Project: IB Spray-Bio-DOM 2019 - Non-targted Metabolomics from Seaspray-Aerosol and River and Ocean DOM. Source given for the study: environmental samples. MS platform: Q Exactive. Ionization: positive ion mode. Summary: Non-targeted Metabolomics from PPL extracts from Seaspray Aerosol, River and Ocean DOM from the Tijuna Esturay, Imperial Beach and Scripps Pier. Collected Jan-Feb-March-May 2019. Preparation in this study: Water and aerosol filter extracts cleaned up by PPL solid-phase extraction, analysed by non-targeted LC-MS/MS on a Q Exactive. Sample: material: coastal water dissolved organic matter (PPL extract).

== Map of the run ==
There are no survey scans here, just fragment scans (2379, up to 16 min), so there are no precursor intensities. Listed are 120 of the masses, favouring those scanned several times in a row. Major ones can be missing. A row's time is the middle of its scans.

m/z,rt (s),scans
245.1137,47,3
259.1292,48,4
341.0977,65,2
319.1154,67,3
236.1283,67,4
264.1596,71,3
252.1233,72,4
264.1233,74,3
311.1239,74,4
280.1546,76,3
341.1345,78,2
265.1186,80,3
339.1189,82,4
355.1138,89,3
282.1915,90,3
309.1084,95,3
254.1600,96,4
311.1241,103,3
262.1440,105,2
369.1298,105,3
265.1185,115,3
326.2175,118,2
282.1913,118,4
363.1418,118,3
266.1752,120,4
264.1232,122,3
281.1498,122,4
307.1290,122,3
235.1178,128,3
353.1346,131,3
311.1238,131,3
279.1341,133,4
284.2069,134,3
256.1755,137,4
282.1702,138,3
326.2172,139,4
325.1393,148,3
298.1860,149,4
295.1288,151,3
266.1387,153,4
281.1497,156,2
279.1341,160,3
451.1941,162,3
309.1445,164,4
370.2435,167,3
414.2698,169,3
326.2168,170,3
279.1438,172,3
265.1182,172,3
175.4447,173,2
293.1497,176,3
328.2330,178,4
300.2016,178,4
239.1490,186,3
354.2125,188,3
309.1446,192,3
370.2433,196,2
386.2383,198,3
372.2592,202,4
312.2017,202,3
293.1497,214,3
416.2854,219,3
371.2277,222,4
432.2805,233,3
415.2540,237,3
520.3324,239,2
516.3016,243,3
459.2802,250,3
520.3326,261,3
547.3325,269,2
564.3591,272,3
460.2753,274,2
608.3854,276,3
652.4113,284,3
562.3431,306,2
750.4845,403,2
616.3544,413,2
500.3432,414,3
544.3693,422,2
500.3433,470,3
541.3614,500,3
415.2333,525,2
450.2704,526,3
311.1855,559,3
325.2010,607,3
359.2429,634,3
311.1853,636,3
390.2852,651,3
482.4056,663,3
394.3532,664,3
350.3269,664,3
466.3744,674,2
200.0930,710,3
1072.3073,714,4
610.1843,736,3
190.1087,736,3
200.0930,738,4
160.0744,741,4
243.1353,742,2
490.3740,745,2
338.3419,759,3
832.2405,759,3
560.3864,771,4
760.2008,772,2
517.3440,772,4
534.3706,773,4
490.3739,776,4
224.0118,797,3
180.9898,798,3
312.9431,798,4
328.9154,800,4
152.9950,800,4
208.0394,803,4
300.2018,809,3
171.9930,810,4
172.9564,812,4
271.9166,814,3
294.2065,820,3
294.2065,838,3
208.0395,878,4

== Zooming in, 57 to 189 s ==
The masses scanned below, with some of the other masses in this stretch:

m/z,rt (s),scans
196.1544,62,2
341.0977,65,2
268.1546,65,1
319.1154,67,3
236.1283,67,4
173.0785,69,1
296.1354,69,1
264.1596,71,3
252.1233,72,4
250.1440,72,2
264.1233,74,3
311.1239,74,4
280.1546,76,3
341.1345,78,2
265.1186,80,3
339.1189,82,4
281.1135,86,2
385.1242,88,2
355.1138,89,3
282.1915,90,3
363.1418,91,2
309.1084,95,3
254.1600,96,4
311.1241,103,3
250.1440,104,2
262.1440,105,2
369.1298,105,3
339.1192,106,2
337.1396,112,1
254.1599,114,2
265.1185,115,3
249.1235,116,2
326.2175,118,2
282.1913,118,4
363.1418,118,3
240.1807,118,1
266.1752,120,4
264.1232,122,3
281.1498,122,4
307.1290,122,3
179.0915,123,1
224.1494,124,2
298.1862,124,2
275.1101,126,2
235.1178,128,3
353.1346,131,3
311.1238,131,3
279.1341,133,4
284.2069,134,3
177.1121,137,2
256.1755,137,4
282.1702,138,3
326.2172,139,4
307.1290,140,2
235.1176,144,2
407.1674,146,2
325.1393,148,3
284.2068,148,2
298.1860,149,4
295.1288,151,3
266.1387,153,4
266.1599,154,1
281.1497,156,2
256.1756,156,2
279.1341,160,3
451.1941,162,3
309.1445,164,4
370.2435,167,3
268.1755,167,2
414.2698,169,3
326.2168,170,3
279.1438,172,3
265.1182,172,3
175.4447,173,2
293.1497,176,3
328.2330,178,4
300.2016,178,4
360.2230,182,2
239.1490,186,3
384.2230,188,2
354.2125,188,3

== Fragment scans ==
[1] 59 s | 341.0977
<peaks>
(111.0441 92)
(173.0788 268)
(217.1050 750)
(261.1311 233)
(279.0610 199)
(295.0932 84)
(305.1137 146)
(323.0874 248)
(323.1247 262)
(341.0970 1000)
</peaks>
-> Likely formula C10H23O9P ([M+Na]+, ion C10H23NaO9P+). Estimated probability 0.91. Likely class: Organic phosphoric acids and derivatives. This ion alone may not settle the call.
Peaks:
- 341.0970: C10H23NaO9P+ precursor
- 323.0874: C10H21NaO8P+ (H2O lost)
- 279.0610: C8H17NaO7P+ (C2H6O2 lost)
- 261.1311: C10H22NaO6+ (HPO3 lost)
- 217.1050: C8H18NaO5+
- 173.0788: C6H14NaO4+
- 111.0441: C6H7O2+

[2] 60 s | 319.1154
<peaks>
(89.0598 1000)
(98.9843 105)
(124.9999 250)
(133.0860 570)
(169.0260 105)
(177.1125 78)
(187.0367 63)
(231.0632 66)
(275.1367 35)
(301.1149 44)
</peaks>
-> Comes out with scan 1, and together they fit one molecule, C10H23O9P, as [M+Na]+ there and [M+H]+ here. That would make the ion C10H24O9P+.
Peaks:
- 231.0632: C6H16O7P+ (C4H8O2 lost)
- 187.0367: C4H12O6P+
- 177.1125: C8H17O4+
- 169.0260: C4H10O5P+
- 124.9999: C2H6O4P+
- 98.9843: H4O4P+
- 89.0598: C4H9O2+
Candidates for C10H23O9P [M+H]+, with the chance of each:
- 0.22 O=P(O)(O)OCCOCCOCCOCCOCCO (in silico)
- 0.78 none of these

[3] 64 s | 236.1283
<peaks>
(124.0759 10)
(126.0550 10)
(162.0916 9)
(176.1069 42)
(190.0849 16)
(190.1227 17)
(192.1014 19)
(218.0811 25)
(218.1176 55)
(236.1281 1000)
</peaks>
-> Likely formula C13H17NO3 ([M+H]+, ion C13H18NO3+). Estimated probability 0.72.
Peaks:
- 236.1281: C13H18NO3+ precursor
- 218.1176: C13H16NO2+ (H2O lost)
- 192.1014: C11H14NO2+ (C2H4O lost)
- 190.1227: C12H16NO+ (CH2O2 lost)
- 176.1069: C11H14NO+ (C2H4O2 lost)
- 162.0916: C10H12NO+ (C3H6O2 lost)
- 126.0550: C6H8NO2+
- 124.0759: C7H10NO+
Candidates for C13H17NO3 [M+H]+, with the chance of each:
- 0.17 Virosine B, O=C1C=C2CC3C(O)CC2(O1)C1CCCCN31
- 0.04 O=C1C=C2CC(O)C3CC2(O1)C1CCCCN31
- 0.03 O=C1C=C2C(O)CC3CC2(O1)C1CCCCN31
- 0.76 none of these

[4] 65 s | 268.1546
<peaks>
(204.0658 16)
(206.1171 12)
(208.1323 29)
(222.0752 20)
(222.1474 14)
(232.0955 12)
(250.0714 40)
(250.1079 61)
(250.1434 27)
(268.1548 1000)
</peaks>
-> Ion formula C14H22NO4+; adduct and structure open. This ion alone may not settle the call.

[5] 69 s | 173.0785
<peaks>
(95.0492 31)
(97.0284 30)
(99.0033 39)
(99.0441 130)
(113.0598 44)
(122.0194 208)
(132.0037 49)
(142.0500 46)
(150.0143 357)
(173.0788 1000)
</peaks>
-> Tentative composition C6H14NaO4+.

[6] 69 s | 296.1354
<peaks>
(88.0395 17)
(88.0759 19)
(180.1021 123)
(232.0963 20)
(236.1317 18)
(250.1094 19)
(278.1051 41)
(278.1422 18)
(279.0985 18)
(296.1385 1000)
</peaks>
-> Fragments with one fitting formula: 88.0759 C4H10NO+, 88.0395 C3H6NO2+. Formula: undetermined. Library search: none.

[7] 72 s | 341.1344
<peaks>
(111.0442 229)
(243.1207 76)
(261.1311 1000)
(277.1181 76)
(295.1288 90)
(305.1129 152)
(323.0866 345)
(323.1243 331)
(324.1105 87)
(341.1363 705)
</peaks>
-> Ion formula C15H21N2O7+; adduct and structure open. This ion alone may not settle the call.

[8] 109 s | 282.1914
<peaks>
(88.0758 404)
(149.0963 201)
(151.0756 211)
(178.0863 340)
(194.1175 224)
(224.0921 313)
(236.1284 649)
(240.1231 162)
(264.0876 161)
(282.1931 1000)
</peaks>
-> Likely formula C12H27NO6 ([M+H]+, ion C12H28NO6+).

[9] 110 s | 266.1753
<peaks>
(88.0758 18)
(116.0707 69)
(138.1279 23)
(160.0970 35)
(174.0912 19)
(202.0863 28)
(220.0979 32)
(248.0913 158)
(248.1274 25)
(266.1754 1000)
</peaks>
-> Tentative composition C15H24NO3+.

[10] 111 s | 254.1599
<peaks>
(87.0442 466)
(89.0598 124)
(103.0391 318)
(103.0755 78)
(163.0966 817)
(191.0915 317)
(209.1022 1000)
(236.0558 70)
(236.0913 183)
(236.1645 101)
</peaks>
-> Likely formula C10H20O6 ([M+NH4]+, ion C10H24NO6+). Estimated probability 0.79.
Peaks:
- 209.1022: C8H17O6+ (C2H7N lost)
- 191.0915: C8H15O5+
- 163.0966: C7H15O4+ (C3H9NO2 lost)
- 103.0755: C5H11O2+
- 103.0391: C4H7O3+
- 89.0598: C4H9O2+
- 87.0442: C4H7O2+

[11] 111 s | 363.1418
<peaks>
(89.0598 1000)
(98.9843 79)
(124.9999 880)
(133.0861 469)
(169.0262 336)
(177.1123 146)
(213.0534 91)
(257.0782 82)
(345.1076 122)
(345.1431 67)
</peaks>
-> Tentatively hexaethylene glycol monophosphate, O=P(O)(O)OCCOCCOCCOCCOCCOCCO (C12H27O10P, [M+H]+). Estimated probability 0.63. Likely class: Organic phosphoric acids and derivatives.
Peaks:
- 257.0782: C8H18O7P+
- 177.1123: C8H17O4+
- 169.0262: C4H10O5P+
- 124.9999: C2H6O4P+
- 98.9843: H4O4P+
- 89.0598: C4H9O2+
Candidates for C12H27O10P [M+H]+, with the chance of each:
- 0.63 hexaethylene glycol monophosphate, O=P(O)(O)OCCOCCOCCOCCOCCOCCO
- 0.11 bis[2-[2-(2-hydroxyethoxy)ethoxy]ethyl] hydrogen phosphate, O=P(O)(OCCOCCOCCO)OCCOCCOCCO
- 0.26 none of these

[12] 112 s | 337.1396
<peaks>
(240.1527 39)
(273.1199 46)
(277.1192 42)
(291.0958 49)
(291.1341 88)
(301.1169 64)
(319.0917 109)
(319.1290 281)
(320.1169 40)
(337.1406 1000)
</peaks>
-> Likely formula C16H20N2O6 ([M+H]+, ion C16H21N2O6+). Estimated probability 0.75.
Peaks:
- 337.1406: C16H21N2O6+ precursor
- 319.1290: C16H19N2O5+ (H2O lost)
- 291.1341: C15H19N2O4+ (CH2O2 lost)
- 277.1192: C14H17N2O4+ (C2H4O2 lost)
- 273.1199: C12H19NO6+•

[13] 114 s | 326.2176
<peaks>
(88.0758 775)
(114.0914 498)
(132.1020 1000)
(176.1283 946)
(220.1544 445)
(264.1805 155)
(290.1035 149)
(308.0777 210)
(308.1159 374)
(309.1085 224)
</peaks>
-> Formula candidates: C14H32NO7+ 0.88. Assuming C14H32NO7+: fragment formulas: 264.1805 C12H26NO5+, 220.1544 C10H22NO4+, 176.1283 C8H18NO3+, 132.1020 C6H14NO2+, 114.0914 C6H12NO+, 88.0758 C4H10NO+. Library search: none.

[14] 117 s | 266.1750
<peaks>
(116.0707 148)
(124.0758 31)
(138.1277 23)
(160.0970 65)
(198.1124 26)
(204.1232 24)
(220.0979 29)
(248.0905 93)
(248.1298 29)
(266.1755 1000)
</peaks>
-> Tentative composition C15H24NO3+. Estimated probability 0.75.
Peaks:
- 266.1755: C15H24NO3+ precursor
- 198.1124: C10H16NO3+ (C5H8 lost)
- 160.0970: C7H14NO3+
- 138.1277: C9H16N+
- 124.0758: C7H10NO+
- 116.0707: C5H10NO2+

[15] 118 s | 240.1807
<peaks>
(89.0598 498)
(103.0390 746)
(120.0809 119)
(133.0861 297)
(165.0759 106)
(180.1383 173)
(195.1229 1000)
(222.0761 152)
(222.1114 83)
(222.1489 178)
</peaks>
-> Likely formula C10H22O5 ([M+NH4]+, ion C10H26NO5+). Estimated probability 0.89. Likely class: Organooxygen compounds.
Peaks:
- 195.1229: C8H19O5+ (C2H7N lost)
- 103.0390: C4H7O3+
- 89.0598: C4H9O2+
Candidates for C10H22O5 [M+NH4]+, with the chance of each:
- 0.43 3,6,9,12-Tetraoxatetradecan-1-ol, CCOCCOCCOCCOCCO
- 0.57 none of these

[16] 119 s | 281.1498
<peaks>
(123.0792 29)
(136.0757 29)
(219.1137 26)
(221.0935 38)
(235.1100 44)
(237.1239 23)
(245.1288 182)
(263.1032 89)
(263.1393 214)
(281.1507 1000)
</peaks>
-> Ion formula C14H21N2O4+; adduct and structure open. A better scan would help confirm this. Estimated probability 0.93.
Peaks:
- 281.1507: C14H21N2O4+ precursor
- 263.1393: C14H19N2O3+ (H2O lost)
- 245.1288: C14H17N2O2+ (2 H2O lost)
- 237.1239: C12H17N2O3+ (C2H4O lost)
- 219.1137: C12H15N2O2+ (C2H6O2 lost)
- 136.0757: C8H10NO+

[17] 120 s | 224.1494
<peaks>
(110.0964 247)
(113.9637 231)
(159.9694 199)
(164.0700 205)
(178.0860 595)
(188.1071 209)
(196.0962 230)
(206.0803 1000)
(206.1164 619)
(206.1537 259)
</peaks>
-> Formula: undetermined. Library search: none.

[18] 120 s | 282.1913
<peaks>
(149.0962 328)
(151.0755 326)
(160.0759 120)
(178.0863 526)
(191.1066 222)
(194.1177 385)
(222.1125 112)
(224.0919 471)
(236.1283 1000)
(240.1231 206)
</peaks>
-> Likely formula C12H27NO6 ([M+H]+, ion C12H28NO6+).

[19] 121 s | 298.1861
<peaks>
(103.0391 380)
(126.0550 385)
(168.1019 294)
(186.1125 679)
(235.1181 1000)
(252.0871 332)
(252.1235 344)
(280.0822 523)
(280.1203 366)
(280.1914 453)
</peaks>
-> Tentative composition C12H28NO7+. Estimated probability 0.75.
Peaks:
- 235.1181: C10H19O6+
- 186.1125: C9H16NO3+
- 168.1019: C9H14NO2+
- 103.0391: C4H7O3+

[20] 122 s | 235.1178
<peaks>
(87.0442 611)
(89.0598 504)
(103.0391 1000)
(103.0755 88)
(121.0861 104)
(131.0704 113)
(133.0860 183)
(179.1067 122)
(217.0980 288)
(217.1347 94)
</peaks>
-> Losses from the precursor: C6H10O4 to 89.0598. Formula candidates: C10H19O6+ 0.60. The first would be C10H18O6 as [M+H]+. Assuming C10H19O6+: assigned ions: 131.0704 C6H11O3+, 121.0861 C5H13O3+, 103.0755 C5H11O2+, 103.0391 C4H7O3+, 89.0598 C4H9O2+, 87.0442 C4H7O2+. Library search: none.

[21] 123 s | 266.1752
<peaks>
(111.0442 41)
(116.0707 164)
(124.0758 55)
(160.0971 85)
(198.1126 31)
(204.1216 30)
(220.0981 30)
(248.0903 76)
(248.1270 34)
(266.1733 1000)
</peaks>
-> Losses from the precursor: C5H8 to 198.1126. Fragments with one fitting formula: 160.0971 C7H14NO3+, 124.0758 C7H10NO+, 116.0707 C5H10NO2+, 111.0442 C6H7O2+. Formula: undetermined. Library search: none.

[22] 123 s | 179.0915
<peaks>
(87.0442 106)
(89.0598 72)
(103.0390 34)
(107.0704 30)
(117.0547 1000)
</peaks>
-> Likely formula C7H14O5 ([M+H]+, ion C7H15O5+). Estimated probability 1.00.
Peaks:
- 117.0547: C5H9O3+ (C2H6O2 lost)
- 89.0598: C4H9O2+ (C3H6O3 lost)
- 87.0442: C4H7O2+ (C3H8O3 lost)
Candidates for C7H14O5 [M+H]+, with the chance of each:
- 0.15 2-(2-hydroxyethoxy)ethyl 2-methoxyacetate, COCC(=O)OCCOCCO
- 0.85 none of these

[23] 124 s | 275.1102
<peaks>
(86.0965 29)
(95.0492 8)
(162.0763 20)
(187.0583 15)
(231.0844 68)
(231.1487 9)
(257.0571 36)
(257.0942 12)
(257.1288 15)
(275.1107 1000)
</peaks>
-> Likely calcium adduct ion: CaC10H23N2O2S+. Estimated probability 0.53.

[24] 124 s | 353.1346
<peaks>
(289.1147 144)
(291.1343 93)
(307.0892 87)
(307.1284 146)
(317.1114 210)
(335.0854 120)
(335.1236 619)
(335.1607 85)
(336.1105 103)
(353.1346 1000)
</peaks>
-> Tentative composition C16H21N2O7+. Estimated probability 0.60.
Peaks:
- 353.1346: C16H21N2O7+ precursor
- 335.1236: C16H19N2O6+ (H2O lost)
- 307.1284: C15H19N2O5+ (CH2O2 lost)
- 291.1343: C15H19N2O4+ (CH2O3 lost)

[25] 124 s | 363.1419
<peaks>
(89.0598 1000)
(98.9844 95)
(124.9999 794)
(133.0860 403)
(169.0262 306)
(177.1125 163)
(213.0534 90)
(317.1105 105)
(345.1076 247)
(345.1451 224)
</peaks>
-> Tentatively hexaethylene glycol monophosphate, O=P(O)(O)OCCOCCOCCOCCOCCOCCO (C12H27O10P, [M+H]+). Estimated probability 0.61. Likely class: Organic phosphoric acids and derivatives.
Peaks:
- 177.1125: C8H17O4+
- 169.0262: C4H10O5P+
- 124.9999: C2H6O4P+
- 98.9844: H4O4P+
- 89.0598: C4H9O2+
Candidates for C12H27O10P [M+H]+, with the chance of each:
- 0.61 hexaethylene glycol monophosphate, O=P(O)(O)OCCOCCOCCOCCOCCOCCO
- 0.11 bis[2-[2-(2-hydroxyethoxy)ethoxy]ethyl] hydrogen phosphate, O=P(O)(OCCOCCOCCO)OCCOCCOCCO
- 0.28 none of these

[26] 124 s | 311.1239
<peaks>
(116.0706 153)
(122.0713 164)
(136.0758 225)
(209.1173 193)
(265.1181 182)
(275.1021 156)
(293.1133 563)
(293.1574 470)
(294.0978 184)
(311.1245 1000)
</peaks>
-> Likely formula C14H18N2O6 ([M+H]+, ion C14H19N2O6+). Estimated probability 0.72.
Peaks:
- 311.1245: C14H19N2O6+ precursor
- 294.0978: C14H16NO6+ (NH3 lost)
- 293.1133: C14H17N2O5+ (H2O lost)
- 275.1021: C14H15N2O4+ (2 H2O lost)
- 265.1181: C13H17N2O4+ (CH2O2 lost)
- 209.1173: C12H17O3+
- 136.0758: C8H10NO+
- 116.0706: C5H10NO2+

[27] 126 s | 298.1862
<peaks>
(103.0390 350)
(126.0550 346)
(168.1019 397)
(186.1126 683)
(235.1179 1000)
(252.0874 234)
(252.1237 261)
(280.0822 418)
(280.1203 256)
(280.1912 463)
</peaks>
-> Tentative composition C12H28NO7+. Estimated probability 0.75.
Peaks:
- 235.1179: C10H19O6+
- 186.1126: C9H16NO3+
- 168.1019: C9H14NO2+
- 103.0390: C4H7O3+

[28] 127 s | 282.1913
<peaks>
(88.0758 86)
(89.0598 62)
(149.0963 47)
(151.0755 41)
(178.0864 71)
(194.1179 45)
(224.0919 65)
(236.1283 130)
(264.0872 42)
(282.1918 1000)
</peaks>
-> Likely formula C12H27NO6 ([M+H]+, ion C12H28NO6+).

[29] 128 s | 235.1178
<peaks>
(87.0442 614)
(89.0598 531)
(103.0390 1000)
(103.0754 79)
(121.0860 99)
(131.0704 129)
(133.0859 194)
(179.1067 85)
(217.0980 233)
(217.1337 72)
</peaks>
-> Losses from the precursor: C6H10O4 to 89.0598. Formula candidates: C10H19O6+ 0.62. The first would be C10H18O6 as [M+H]+. Assuming C10H19O6+: fragments: 131.0704 C6H11O3+, 121.0860 C5H13O3+, 103.0754 C5H11O2+, 103.0390 C4H7O3+, 89.0598 C4H9O2+, 87.0442 C4H7O2+. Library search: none.

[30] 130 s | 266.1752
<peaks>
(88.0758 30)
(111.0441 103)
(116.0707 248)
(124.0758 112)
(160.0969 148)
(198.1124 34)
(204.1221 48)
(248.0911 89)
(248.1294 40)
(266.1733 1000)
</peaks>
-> Losses from the precursor: C5H8 to 198.1124. Formula candidates: C15H24NO3+ 0.55. Assuming C15H24NO3+: fragments: 198.1124 C10H16NO3+, 160.0969 C7H14NO3+, 124.0758 C7H10NO+, 116.0707 C5H10NO2+, 111.0441 C6H7O2+, 88.0758 C4H10NO+. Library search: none.

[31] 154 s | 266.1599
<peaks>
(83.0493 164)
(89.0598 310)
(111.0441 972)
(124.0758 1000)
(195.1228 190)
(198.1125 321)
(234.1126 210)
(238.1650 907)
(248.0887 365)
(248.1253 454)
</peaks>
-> Ion formula C11H24NO6+; adduct and structure open. This ion alone may not settle the call. Estimated probability 0.91.
Peaks:
- 238.1650: C10H24NO5+ (CO lost)
- 198.1125: C10H16NO3+
- 195.1228: C8H19O5+ (C3H5NO lost)
- 124.0758: C7H10NO+
- 111.0441: C6H7O2+
- 89.0598: C4H9O2+
- 83.0493: C5H7O+

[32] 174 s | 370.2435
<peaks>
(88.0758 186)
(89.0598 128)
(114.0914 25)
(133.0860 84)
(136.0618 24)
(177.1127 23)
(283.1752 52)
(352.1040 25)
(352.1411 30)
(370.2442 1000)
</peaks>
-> Likely formula C16H35NO8 ([M+H]+, ion C16H36NO8+). Estimated probability 0.97.
Peaks:
- 370.2442: C16H36NO8+ precursor
- 283.1752: C12H27O7+ (C4H9NO lost)
- 177.1127: C8H17O4+
- 114.0914: C6H12NO+
- 89.0598: C4H9O2+
- 88.0758: C4H10NO+
Candidates for C16H35NO8 [M+H]+, with the chance of each:
- 0.08 NCCOCCOCCOCCOCCOCCOCCOCCO
- 0.05 OCCNCCOCCOCCOCCOCCOCCOCCO
- 0.87 none of these

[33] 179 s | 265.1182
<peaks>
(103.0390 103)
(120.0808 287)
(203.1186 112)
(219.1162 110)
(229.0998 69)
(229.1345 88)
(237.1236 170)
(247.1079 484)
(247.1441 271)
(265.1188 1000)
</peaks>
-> Ion formula C13H17N2O4+; adduct and structure open. Estimated probability 0.99.
Peaks:
- 265.1188: C13H17N2O4+ precursor
- 247.1079: C13H15N2O3+ (H2O lost)
- 237.1236: C12H17N2O3+ (CO lost)
- 203.1186: C12H15N2O+ (CH2O3 lost)
- 120.0808: C8H10N+
- 103.0390: C4H7O3+

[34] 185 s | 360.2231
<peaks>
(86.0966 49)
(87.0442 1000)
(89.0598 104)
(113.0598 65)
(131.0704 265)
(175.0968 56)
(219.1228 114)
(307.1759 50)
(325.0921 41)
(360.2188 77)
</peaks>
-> Ion formula C14H34NO9+; adduct and structure open. This ion alone may not settle the call. Estimated probability 0.93.
Peaks:
- 307.1759: C14H27O7+ (2 H2O + NH3 lost)
- 175.0968: C8H15O4+
- 131.0704: C6H11O3+
- 113.0598: C6H9O2+
- 89.0598: C4H9O2+
- 87.0442: C4H7O2+
- 86.0966: C5H12N+

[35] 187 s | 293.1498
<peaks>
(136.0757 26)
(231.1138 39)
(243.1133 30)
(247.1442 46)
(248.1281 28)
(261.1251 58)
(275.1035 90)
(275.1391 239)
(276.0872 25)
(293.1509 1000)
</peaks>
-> Ion formula C15H21N2O4+; adduct and structure open. Estimated probability 1.00.
Peaks:
- 293.1509: C15H21N2O4+ precursor
- 275.1391: C15H19N2O3+ (H2O lost)
- 248.1281: C14H18NO3+ (CH3NO lost)
- 247.1442: C14H19N2O2+ (CH2O2 lost)
- 243.1133: C14H15N2O2+
- 231.1138: C13H15N2O2+ (C2H6O2 lost)
- 136.0757: C8H10NO+

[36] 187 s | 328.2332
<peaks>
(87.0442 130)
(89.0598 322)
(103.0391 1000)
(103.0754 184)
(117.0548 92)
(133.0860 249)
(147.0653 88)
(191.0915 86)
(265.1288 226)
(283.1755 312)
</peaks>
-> Likely formula C14H30O7 ([M+NH4]+, ion C14H34NO7+). Estimated probability 0.90. Likely class: Organooxygen compounds.
Peaks:
- 283.1755: C12H27O7+ (C2H7N lost)
- 147.0653: C6H11O4+
- 117.0548: C5H9O3+
- 103.0754: C5H11O2+
- 103.0391: C4H7O3+
- 89.0598: C4H9O2+
- 87.0442: C4H7O2+

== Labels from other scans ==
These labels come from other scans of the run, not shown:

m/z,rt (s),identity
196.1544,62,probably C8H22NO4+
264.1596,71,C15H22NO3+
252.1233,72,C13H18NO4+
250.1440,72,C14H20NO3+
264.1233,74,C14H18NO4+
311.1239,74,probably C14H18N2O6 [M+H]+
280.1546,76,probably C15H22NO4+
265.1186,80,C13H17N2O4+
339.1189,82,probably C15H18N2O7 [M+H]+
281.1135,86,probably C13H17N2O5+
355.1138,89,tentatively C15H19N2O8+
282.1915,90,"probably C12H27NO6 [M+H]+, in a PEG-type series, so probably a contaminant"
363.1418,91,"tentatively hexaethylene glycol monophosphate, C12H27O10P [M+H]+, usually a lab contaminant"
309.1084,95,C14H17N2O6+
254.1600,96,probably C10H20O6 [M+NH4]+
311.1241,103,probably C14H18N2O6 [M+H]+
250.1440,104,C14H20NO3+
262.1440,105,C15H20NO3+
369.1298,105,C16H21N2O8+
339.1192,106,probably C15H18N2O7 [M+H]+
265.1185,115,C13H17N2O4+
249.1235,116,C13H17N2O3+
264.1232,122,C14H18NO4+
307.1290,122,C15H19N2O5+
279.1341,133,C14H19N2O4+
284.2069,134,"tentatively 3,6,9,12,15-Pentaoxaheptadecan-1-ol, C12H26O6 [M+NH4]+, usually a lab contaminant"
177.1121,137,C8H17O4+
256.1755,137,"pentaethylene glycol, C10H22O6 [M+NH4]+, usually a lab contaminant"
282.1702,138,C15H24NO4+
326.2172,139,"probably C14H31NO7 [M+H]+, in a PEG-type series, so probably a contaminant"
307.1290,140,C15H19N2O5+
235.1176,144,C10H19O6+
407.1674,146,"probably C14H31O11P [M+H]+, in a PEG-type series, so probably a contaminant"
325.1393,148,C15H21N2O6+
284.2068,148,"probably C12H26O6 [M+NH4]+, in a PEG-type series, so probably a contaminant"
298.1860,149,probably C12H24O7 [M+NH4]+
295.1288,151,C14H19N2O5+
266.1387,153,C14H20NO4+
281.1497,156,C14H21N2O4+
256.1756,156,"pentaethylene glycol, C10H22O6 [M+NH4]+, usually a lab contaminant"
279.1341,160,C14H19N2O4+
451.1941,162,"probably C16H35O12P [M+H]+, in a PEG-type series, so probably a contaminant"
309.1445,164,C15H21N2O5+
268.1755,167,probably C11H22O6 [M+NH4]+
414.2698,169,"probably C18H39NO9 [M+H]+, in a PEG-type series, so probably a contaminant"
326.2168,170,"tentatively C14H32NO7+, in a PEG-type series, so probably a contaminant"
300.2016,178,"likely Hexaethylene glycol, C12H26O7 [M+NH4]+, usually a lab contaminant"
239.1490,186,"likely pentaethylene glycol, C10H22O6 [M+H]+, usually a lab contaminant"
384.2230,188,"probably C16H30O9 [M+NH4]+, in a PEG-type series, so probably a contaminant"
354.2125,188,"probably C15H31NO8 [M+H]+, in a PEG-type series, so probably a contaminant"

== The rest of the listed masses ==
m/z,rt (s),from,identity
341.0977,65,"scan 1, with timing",probably [M+Na]+ of the molecule that gives 319.1154 (C10H23O9P)
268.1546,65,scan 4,probably C14H22NO4+
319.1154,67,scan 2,probably C10H23O9P [M+H]+
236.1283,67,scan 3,probably C13H17NO3 [M+H]+
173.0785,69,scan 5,tentatively C6H14NaO4+
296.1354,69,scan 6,unknown
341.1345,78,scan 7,probably C15H21N2O7+
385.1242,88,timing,"probably [M+Na]+ of the molecule that gives 363.1418 (tentatively hexaethylene glycol monophosphate), usually a lab contaminant"
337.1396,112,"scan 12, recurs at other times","probably C16H20N2O6 [M+H]+ (perhaps background, or a peak's tail)"
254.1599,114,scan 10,probably C10H20O6 [M+NH4]+
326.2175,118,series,"probably a PEG-type polymer or detergent, in a series with steps of C2H4O"
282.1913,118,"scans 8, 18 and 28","probably C12H27NO6 [M+H]+, in a PEG-type series, so probably a contaminant"
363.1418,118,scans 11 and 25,"tentatively hexaethylene glycol monophosphate, C12H27O10P [M+H]+, usually a lab contaminant"
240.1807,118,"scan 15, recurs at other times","probably C10H22O5 [M+NH4]+ (perhaps background, or a peak's tail)"
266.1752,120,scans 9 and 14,tentatively C15H24NO3+
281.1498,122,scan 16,probably C14H21N2O4+
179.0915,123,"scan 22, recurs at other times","probably C7H14O5 [M+H]+ (perhaps background, or a peak's tail)"
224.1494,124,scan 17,unknown
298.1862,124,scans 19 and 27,tentatively C12H28NO7+
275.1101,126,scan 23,probably a calcium adduct ion
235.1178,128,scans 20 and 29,unknown
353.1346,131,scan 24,tentatively C16H21N2O7+
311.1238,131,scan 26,probably C14H18N2O6 [M+H]+
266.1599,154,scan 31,"probably C11H24NO6+, in a PEG-type series, so probably a contaminant"
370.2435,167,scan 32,"probably C16H35NO8 [M+H]+, in a PEG-type series, so probably a contaminant"
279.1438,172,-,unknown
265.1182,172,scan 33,C13H17N2O4+
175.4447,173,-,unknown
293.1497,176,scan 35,C15H21N2O4+
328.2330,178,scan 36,"probably C14H30O7 [M+NH4]+, in a PEG-type series, so probably a contaminant"
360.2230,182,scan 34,probably C14H34NO9+

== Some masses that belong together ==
- At 67 s, 2 masses probably come from one molecule, C10H23O9P: 319.1154 [M+H]+ and 341.0977 [M+Na]+.
- At 91 s, 2 masses probably come from one molecule, tentatively hexaethylene glycol monophosphate (C12H27O10P), usually a lab contaminant: 363.1418 [M+H]+ and 385.1242 [M+Na]+.